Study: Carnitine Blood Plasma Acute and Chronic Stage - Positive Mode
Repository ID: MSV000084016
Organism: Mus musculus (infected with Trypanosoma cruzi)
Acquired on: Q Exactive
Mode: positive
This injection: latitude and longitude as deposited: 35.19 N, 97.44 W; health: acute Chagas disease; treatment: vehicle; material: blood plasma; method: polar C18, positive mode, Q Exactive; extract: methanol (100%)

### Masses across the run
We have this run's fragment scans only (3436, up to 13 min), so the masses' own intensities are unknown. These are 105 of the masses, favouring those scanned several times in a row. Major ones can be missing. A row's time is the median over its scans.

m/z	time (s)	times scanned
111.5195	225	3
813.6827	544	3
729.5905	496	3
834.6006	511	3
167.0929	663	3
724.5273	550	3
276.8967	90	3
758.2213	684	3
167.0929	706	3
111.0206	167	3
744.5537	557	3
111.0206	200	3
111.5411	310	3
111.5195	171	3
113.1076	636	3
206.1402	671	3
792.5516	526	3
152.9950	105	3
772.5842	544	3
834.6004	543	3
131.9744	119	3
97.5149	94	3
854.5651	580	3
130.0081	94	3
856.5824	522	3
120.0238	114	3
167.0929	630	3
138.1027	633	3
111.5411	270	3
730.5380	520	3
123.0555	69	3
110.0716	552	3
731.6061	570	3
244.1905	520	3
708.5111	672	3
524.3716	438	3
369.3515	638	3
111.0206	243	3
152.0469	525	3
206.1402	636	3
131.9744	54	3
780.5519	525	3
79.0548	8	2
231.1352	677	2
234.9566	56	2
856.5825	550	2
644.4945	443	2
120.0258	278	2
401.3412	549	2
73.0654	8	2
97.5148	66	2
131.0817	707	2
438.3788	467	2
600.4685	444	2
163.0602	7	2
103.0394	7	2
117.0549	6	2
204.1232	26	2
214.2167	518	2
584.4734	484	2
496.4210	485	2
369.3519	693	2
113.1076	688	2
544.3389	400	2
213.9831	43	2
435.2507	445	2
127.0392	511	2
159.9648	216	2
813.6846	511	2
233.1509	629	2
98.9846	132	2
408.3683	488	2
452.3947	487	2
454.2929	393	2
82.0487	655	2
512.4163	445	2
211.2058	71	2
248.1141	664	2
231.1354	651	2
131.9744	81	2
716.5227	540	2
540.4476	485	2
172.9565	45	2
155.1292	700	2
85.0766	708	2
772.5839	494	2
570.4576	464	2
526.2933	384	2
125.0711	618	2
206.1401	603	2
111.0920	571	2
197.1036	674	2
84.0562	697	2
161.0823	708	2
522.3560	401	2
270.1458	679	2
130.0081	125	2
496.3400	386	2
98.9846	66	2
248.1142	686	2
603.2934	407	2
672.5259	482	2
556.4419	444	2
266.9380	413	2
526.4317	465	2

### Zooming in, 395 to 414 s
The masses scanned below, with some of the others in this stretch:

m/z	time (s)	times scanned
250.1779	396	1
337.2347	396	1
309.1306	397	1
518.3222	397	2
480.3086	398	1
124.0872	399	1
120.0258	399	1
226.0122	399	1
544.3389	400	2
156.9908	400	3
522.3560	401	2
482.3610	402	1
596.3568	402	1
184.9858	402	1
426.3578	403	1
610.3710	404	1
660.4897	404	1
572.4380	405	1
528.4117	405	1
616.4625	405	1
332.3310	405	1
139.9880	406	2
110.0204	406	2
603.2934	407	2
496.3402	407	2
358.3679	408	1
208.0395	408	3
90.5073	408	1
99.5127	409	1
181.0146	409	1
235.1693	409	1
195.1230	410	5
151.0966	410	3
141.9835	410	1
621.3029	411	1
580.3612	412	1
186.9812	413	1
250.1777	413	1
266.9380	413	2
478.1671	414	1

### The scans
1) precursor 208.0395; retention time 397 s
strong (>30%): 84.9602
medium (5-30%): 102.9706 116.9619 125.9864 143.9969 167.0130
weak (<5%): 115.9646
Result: Probably not a sample metabolite as such: calcium adduct ion, CaC7H10N3O2+.

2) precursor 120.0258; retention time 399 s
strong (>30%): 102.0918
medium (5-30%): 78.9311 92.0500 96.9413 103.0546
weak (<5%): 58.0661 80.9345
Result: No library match. No formula scored well.

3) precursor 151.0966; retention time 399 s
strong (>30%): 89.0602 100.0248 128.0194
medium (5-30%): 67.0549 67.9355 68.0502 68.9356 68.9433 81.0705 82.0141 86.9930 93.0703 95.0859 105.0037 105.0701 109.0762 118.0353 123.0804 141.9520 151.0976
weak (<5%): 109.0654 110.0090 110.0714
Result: Likely Triethylene glycol, OCCOCCOCCO (C6H14O4, [M+H]+).

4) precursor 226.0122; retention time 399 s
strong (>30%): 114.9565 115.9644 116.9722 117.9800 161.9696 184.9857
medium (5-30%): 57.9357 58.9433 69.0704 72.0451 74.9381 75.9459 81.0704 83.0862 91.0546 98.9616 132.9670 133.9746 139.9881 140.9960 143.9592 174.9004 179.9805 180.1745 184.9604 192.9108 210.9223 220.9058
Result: Likely inorganic or metal-containing ion.

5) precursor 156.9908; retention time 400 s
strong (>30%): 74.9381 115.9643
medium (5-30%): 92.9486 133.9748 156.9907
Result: Likely inorganic or metal-containing ion.

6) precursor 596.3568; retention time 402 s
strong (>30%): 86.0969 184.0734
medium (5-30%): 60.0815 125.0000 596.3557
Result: Probably PC 20:1;O2, C28H54NO10P, as [M+H]+.

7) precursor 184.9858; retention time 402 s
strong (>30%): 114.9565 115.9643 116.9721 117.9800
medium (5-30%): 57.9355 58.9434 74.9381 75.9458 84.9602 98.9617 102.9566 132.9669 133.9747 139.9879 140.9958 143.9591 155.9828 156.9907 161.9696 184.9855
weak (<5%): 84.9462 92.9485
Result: Likely inorganic or metal-containing ion.

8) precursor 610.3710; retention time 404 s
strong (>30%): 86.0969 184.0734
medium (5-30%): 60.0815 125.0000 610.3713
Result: A weak lead: PC 21:1;O2, C29H56NO10P, [M+H]+.

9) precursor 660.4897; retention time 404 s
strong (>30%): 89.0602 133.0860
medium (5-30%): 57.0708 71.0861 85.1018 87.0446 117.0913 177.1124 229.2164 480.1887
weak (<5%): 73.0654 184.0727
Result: Tentatively CCCCCCCCCCOCCOCCOCCOCCOCCOCCOCCOCCOCCOCCOCCO or a related isomer (C32H66O12, [M+NH4]+). Likely class: Organooxygen compounds.

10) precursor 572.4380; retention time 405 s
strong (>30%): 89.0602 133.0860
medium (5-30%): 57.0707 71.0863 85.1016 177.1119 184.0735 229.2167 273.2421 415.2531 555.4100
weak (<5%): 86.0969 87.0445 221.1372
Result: Tentatively CCCCCCCCCCOCCOCCOCCOCCOCCOCCOCCOCCOCCO or a related isomer (C28H58O10, [M+NH4]+). Likely class: Organooxygen compounds.

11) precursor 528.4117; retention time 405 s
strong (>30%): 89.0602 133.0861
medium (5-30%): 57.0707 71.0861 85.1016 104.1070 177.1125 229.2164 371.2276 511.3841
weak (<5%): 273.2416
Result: [M+NH4]+ of C26H54O9; probably CCCCCCCCCCOCCOCCOCCOCCOCCOCCOCCOCCO or a near isomer.

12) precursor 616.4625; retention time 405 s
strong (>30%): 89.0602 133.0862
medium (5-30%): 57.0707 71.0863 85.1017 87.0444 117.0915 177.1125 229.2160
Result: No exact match. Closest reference: Polidocanol, CCCCCCCCCCCCOCCOCCOCCOCCOCCOCCOCCOCCOCCO ([M+NH4]+ 600.4681), shifted by +15.9949 (+O). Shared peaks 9, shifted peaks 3. Ion C30H66NO11+, neutral C30H62O11. Reads as an extra oxygen (hydroxylated or oxidized form). The formula is firmer than the structure.

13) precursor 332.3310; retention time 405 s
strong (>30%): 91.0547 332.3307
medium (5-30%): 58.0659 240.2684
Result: Tentatively Benzyl-dimethyl-tetradecylammonium, CCCCCCCCCCCCCC[N+](C)(C)Cc1ccccc1 or a related isomer (C23H42N, [M]+). Likely class: Benzene and substituted derivatives.

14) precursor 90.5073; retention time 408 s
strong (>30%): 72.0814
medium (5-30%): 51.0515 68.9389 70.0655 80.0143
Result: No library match. No formula scored well.

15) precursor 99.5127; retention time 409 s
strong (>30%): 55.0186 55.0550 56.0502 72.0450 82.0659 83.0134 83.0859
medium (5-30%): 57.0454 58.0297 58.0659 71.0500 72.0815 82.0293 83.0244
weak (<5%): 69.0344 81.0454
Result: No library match. No formula scored well.

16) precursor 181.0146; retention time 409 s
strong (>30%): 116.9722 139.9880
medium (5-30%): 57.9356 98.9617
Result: Likely inorganic or metal-containing ion.

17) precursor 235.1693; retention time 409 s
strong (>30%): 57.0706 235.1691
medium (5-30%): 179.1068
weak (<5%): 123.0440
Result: Likely 3,5-Ditert-butyl-4-hydroxybenzaldehyde, CC(C)(C)c1cc(C=O)cc(C(C)(C)C)c1O (C15H22O2, [M+H]+).
Ranked candidates for C15H22O2 [M+H]+:
  3,5-Ditert-butyl-4-hydroxybenzaldehyde, CC(C)(C)c1cc(C=O)cc(C(C)(C)C)c1O 88%
  3,5-Di-tert-butylsalicylaldehyde, CC(C)(C)c1cc(C=O)c(O)c(C(C)(C)C)c1 6%
  other 6%

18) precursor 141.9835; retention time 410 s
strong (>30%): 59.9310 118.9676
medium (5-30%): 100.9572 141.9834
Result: Likely inorganic or metal-containing ion. A better scan would help confirm this.

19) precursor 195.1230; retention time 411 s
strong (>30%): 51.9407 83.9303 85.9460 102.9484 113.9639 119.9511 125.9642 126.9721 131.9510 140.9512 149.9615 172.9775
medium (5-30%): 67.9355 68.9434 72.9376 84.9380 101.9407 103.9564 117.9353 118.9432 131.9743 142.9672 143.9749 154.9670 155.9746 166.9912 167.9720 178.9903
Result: Likely inorganic or metal-containing ion.

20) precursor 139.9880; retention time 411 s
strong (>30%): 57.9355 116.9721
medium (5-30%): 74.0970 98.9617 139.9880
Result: Likely inorganic or metal-containing ion. A better scan would help confirm this.

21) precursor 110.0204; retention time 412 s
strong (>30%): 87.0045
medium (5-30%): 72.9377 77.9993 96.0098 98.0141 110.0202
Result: Likely inorganic or metal-containing ion. A better scan would help confirm this.

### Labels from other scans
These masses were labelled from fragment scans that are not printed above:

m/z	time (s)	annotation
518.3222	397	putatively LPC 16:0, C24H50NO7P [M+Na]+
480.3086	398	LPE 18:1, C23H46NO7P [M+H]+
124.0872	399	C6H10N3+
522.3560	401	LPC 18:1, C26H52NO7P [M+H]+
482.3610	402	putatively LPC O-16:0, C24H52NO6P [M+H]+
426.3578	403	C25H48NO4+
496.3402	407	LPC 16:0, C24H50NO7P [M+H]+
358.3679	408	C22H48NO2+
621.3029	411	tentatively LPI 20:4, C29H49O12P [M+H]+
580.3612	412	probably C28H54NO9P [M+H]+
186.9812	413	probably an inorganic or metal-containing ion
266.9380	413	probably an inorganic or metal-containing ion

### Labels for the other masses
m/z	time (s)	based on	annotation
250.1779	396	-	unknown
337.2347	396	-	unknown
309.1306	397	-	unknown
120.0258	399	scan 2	unknown
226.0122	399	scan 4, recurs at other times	probably an inorganic or metal-containing ion (perhaps background, or a peak's tail)
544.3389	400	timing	probably [M+Na]+ of the molecule that gives 522.3560 (LPC 18:1)
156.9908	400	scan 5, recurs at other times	probably an inorganic or metal-containing ion (perhaps background, or a peak's tail)
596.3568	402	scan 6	likely PC 20:1;O2, C28H54NO10P [M+H]+
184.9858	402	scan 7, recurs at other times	probably an inorganic or metal-containing ion (perhaps background, or a peak's tail)
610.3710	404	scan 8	tentatively PC 21:1;O2, C29H56NO10P [M+H]+
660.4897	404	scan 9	tentatively CCCCCCCCCCOCCOCCOCCOCCOCCOCCOCCOCCOCCOCCOCCO or an isomer, C32H66O12 [M+NH4]+, usually a lab contaminant
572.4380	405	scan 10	tentatively CCCCCCCCCCOCCOCCOCCOCCOCCOCCOCCOCCOCCO or an isomer, C28H58O10 [M+NH4]+, usually a lab contaminant
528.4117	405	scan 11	likely CCCCCCCCCCOCCOCCOCCOCCOCCOCCOCCOCCO or an isomer, C26H54O9 [M+NH4]+, usually a lab contaminant
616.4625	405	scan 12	probably C30H62O11 [M+NH4]+
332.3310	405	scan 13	tentatively Benzyl-dimethyl-tetradecylammonium or an isomer, C23H42N [M]+, usually a lab contaminant
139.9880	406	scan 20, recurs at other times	probably an inorganic or metal-containing ion (perhaps background, or a peak's tail)
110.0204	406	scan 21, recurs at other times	probably an inorganic or metal-containing ion (perhaps background, or a peak's tail)
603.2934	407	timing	probably [M+H-H2O]+ of the molecule that gives 621.3029 (tentatively LPI 20:4)
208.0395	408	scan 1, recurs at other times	probably a calcium adduct ion (perhaps background, or a peak's tail)
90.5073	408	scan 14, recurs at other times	unknown (perhaps background, or a peak's tail)
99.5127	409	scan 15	unknown
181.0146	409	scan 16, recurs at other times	probably an inorganic or metal-containing ion (perhaps background, or a peak's tail)
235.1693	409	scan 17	likely 3,5-Ditert-butyl-4-hydroxybenzaldehyde, C15H22O2 [M+H]+, usually a lab contaminant
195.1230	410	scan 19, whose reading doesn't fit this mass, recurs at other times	unknown (perhaps background, or a peak's tail)
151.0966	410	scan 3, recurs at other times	likely Triethylene glycol, C6H14O4 [M+H]+, usually a lab contaminant (perhaps background, or a peak's tail)
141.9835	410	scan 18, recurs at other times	probably an inorganic or metal-containing ion (perhaps background, or a peak's tail)
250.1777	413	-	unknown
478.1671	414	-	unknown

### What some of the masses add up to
- At 401 s, 2 masses probably come from one molecule, LPC 18:1 (C26H52NO7P): 522.3560 [M+H]+ and 544.3389 [M+Na]+.
- At 411 s, 2 masses probably come from one molecule, tentatively LPI 20:4 (C29H49O12P): 621.3029 [M+H]+ and 603.2934 [M+H-H2O]+.